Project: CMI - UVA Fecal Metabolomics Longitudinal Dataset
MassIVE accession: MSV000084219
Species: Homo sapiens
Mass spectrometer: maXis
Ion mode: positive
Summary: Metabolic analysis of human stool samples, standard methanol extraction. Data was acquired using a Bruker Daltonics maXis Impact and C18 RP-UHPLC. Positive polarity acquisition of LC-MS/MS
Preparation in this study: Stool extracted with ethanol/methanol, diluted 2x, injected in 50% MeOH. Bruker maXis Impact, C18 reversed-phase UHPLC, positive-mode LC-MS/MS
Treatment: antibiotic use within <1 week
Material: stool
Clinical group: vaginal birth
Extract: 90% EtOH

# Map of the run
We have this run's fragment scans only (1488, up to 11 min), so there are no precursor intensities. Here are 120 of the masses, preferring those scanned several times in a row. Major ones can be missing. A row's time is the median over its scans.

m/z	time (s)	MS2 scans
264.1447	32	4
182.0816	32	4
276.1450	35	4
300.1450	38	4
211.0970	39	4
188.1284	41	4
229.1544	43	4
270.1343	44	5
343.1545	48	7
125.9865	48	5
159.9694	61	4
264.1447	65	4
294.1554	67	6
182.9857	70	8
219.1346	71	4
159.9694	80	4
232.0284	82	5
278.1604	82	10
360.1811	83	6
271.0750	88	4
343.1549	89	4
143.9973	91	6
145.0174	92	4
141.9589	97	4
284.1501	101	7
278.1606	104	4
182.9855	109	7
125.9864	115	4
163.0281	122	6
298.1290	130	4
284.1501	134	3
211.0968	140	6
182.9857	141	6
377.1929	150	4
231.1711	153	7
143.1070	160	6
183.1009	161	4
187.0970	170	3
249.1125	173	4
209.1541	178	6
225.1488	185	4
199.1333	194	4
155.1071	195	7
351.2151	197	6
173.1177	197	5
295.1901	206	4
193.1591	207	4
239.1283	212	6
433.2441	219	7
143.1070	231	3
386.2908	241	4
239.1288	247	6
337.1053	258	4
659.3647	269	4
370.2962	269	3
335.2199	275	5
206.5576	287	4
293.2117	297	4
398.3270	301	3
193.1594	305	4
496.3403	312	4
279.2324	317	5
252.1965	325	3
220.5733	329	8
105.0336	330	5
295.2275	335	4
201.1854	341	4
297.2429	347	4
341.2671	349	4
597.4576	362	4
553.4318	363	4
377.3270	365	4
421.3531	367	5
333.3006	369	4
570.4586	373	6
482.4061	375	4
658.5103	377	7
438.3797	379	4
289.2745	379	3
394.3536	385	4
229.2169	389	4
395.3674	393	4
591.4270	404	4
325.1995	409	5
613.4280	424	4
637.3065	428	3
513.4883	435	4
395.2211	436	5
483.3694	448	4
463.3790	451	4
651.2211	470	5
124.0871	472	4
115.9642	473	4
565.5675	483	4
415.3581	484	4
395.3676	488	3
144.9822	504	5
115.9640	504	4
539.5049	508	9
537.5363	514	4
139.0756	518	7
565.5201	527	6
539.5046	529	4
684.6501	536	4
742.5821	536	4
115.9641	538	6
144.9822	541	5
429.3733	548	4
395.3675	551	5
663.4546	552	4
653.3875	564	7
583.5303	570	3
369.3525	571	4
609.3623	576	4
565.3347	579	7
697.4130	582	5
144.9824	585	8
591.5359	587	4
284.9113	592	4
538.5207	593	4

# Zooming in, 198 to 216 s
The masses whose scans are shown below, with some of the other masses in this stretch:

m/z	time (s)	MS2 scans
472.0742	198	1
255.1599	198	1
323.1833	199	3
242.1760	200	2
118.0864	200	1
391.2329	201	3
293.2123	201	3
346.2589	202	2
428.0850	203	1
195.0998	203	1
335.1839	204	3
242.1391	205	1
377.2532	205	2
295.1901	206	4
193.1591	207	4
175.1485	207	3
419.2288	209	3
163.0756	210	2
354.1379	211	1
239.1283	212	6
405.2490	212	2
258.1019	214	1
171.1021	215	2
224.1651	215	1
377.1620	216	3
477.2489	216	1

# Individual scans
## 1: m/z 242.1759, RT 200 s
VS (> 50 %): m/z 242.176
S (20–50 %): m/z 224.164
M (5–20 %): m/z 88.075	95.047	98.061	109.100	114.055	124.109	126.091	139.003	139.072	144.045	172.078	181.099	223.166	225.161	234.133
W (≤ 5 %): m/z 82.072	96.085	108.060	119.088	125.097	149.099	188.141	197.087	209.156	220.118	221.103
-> Tentative composition C13H24NO3+.

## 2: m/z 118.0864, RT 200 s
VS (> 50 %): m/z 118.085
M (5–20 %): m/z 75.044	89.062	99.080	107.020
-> Ion formula C5H12NO2+; adduct and structure open.

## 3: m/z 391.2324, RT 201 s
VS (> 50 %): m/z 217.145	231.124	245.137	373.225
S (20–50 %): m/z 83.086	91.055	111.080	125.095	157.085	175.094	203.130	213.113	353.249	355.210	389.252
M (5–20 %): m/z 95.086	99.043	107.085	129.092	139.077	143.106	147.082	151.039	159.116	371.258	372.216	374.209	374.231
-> Tentative composition C19H35O8+. This scan alone may not settle the call.

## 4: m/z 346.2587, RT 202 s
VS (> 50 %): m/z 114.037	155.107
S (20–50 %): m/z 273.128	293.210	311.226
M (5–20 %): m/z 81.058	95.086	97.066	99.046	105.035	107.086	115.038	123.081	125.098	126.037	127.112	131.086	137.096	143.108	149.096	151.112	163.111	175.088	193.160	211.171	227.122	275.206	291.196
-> Ion formula C18H36NO5+; adduct and structure open. This scan alone may not settle the call.

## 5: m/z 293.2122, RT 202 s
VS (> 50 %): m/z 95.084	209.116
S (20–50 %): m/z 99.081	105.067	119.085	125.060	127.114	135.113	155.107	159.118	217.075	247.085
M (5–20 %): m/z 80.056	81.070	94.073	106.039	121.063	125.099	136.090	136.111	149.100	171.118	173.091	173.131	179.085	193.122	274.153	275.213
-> Ion formula C18H29O3+; adduct and structure open. This scan alone may not settle the call.

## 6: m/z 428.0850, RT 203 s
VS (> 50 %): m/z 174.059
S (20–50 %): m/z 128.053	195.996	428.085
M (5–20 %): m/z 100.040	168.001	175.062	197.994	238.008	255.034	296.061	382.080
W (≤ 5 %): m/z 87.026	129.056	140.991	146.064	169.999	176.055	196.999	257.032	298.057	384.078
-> Likely Cc1onc(-c2c(F)cccc2Cl)c1C(=O)NCC1NC(C(=O)O)C(C)(C)S1 (C18H19ClFN3O4S, [M+H]+). Class: Carboxylic acids and derivatives.
Assigned peaks: m/z 428.085 C18H20ClFN3O4S+ (precursor); m/z 382.080 C17H18ClFN3O2S+ (loss of CH2O2); m/z 255.034 C11H9ClFN2O2+ from *NC(=O)c1c(-c2c(F)cccc2Cl)noc1C; m/z 174.059 C7H12NO2S+ from *CC1NC(C(=O)O)C(C)(C)S1; m/z 168.001 C8H4ClFN+; m/z 146.064 C6H12NOS+; m/z 128.053 C6H10NS+; m/z 100.040 C4H6NO2+
Chance of each structure for C18H19ClFN3O4S [M+H]+: Cc1onc(-c2c(F)cccc2Cl)c1C(=O)NCC1NC(C(=O)O)C(C)(C)S1: 0.74; something else: 0.26

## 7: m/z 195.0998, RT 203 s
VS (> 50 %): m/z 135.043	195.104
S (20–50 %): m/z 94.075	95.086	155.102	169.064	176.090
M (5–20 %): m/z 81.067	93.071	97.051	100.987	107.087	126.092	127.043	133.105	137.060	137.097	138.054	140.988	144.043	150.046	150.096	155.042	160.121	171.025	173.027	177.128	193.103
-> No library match. Formula: undetermined. Fragments with one fitting formula: 137.060 C8H9O2+, 97.051 C3H5N4+.

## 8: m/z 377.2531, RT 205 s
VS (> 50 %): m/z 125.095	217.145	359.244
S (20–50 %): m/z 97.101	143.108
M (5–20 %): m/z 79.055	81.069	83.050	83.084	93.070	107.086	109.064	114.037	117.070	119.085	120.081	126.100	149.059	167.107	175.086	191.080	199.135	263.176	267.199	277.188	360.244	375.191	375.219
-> Tentative composition C19H37O7+. This scan alone may not settle the call.

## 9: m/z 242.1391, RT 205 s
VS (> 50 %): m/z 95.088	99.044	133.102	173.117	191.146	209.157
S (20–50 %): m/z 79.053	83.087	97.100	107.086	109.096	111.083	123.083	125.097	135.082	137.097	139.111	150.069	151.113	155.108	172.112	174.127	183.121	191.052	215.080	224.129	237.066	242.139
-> Ion formula C12H20NO4+; adduct and structure open. Some main peaks are unassigned, so the spectrum may be mixed.

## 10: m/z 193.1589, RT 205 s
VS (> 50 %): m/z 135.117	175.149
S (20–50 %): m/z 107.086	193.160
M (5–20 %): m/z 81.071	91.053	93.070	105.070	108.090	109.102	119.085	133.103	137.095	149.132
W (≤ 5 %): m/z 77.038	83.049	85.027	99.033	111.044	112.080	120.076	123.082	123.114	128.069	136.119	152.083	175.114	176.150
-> C13H21O+; most likely C13H20O as [M+H]+. No structure assigned.
Assigned peaks: m/z 193.160 C13H21O+ (precursor); m/z 175.149 C13H19+ (loss of H2O); m/z 135.117 C10H15+ (loss of C3H6O); m/z 119.085 C9H11+ (loss of C4H10O); m/z 109.102 C8H13+ (loss of C5H8O); m/z 107.086 C8H11+ (loss of C5H10O); m/z 105.070 C8H9+ (loss of C5H12O); m/z 93.070 C7H9+ (loss of C6H12O); m/z 91.053 C7H7+ (loss of C6H14O); m/z 83.049 C5H7O+ (loss of C8H14); m/z 81.071 C6H9+ (loss of C7H12O)
Chance of each structure for C13H20O [M+H]+: Ionone, CC(=O)C=CC1C(C)=CCCC1(C)C: 0.09; 1-(3-methyl-6-prop-1-en-2-ylcyclohex-2-en-1-yl)propan-2-one, C=C(C)C1CCC(C)=CC1CC(C)=O: 0.05; pseudoionone, CC(=O)C=CC=C(C)CCC=C(C)C: 0.04; something else: 0.82

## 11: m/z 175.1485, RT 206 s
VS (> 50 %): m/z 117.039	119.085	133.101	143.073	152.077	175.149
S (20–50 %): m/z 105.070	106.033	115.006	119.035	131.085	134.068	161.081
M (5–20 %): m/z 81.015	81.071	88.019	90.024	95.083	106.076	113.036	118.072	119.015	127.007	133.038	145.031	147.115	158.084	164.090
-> Tentative composition C13H19+. Some main peaks are unassigned, so the spectrum may be mixed.

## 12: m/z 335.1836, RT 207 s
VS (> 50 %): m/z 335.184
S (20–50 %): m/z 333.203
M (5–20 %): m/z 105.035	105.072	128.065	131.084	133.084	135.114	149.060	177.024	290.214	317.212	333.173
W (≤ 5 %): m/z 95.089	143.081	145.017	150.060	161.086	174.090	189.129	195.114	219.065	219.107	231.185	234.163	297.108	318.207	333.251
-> Tentative composition C17H28NaO5+. This spectrum alone may not be enough to confirm it.

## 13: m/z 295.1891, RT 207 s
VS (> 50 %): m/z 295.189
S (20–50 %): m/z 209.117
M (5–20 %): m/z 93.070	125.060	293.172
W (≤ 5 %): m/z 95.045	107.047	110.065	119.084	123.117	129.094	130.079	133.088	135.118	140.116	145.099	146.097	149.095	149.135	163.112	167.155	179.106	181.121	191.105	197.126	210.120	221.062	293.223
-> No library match. Formula: undetermined. Fragments with one fitting formula: 167.155 C10H19N2+, 163.112 C11H15O+, 146.097 C10H12N+, 125.060 C7H9O2+, 123.117 C9H15+, 93.070 C7H9+.

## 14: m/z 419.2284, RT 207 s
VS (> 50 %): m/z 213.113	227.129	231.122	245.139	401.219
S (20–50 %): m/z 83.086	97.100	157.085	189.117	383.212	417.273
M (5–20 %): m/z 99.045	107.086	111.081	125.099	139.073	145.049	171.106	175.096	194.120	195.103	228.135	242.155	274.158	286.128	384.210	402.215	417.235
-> Tentative composition C20H35O9+.
Assigned peaks: m/z 401.219 C20H33O8+ (loss of H2O); m/z 245.139 C12H21O5+ (loss of C8H14O4); m/z 231.122 C11H19O5+ (loss of C9H16O4); m/z 213.113 C11H17O4+; m/z 157.085 C8H13O3+; m/z 111.081 C7H11O+; m/z 107.086 C8H11+; m/z 99.045 C5H7O2+; m/z 83.086 C6H11+

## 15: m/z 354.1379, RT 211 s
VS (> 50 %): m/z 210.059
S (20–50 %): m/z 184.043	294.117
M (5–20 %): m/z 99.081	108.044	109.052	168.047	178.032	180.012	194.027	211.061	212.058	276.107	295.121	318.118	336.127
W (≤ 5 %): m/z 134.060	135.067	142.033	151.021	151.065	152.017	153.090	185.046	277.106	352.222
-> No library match. Formula: undetermined. Mass differences fit C2H4O2 to 294.117. Fragments with one fitting formula: 108.044 C6H6NO+, 99.081 C6H11O+.

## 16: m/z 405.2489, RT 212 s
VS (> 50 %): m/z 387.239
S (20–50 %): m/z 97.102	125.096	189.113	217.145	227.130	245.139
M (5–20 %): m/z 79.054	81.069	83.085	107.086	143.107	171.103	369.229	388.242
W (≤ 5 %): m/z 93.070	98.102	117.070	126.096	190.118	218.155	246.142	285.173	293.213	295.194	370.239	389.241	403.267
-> Tentative composition C20H37O8+.
Assigned peaks: m/z 387.239 C20H35O7+ (loss of H2O); m/z 245.139 C12H21O5+ (loss of C8H16O3); m/z 189.113 C9H17O4+; m/z 171.103 C9H15O3+; m/z 143.107 C8H15O2+; m/z 125.096 C8H13O+; m/z 107.086 C8H11+; m/z 97.102 C7H13+; m/z 83.085 C6H11+; m/z 81.069 C6H9+; m/z 79.054 C6H7+

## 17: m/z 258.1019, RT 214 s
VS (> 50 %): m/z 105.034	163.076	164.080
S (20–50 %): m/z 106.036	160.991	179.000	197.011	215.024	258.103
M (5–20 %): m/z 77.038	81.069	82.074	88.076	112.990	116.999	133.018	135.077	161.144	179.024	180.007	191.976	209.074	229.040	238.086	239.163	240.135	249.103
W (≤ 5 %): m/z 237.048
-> Probably not a sample metabolite as such: calcium adduct ion, CaC10H20NO4+.

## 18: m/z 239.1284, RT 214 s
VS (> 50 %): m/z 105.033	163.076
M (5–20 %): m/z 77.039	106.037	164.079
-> C13H19O4+; most likely C13H18O4 as [M+H]+. No structure assigned. Class: Benzene and substituted derivatives.
Assigned peaks: m/z 163.076 C10H11O2+ (loss of C3H8O2); m/z 105.033 C7H5O+ (loss of C6H14O3); m/z 77.039 C6H5+ (loss of C7H14O4)

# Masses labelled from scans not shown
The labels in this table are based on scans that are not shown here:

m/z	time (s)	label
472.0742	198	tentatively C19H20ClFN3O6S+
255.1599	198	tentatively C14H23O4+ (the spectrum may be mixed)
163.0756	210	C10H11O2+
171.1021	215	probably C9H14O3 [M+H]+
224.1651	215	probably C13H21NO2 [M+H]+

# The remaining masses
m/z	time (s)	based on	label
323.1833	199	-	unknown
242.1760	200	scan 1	tentatively C13H24NO3+
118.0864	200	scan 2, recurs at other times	probably C5H12NO2+ (perhaps background, or a peak's tail)
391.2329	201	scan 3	tentatively C19H35O8+
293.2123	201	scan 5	probably C18H29O3+
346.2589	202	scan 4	probably C18H36NO5+
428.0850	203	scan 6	likely Cc1onc(-c2c(F)cccc2Cl)c1C(=O)NCC1NC(C(=O)O)C(C)(C)S1, C18H19ClFN3O4S [M+H]+
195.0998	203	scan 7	unknown
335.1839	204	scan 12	tentatively C17H28NaO5+
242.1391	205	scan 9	probably C12H20NO4+ (the spectrum may be mixed)
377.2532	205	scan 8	tentatively C19H37O7+
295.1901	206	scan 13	unknown
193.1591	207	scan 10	probably C13H20O [M+H]+
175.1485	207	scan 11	tentatively C13H19+ (the spectrum may be mixed)
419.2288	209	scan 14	tentatively C20H35O9+
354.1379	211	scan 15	unknown
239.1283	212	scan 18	probably C13H18O4 [M+H]+
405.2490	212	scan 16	tentatively C20H37O8+
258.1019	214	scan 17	probably a calcium adduct ion
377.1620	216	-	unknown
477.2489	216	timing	probably [2M+H]+ of the molecule that gives 239.1283 (C13H18O4)

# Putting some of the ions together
- At 212 s, 2 masses probably come from one molecule, C13H18O4: 239.1283 [M+H]+ and 477.2489 [2M+H]+.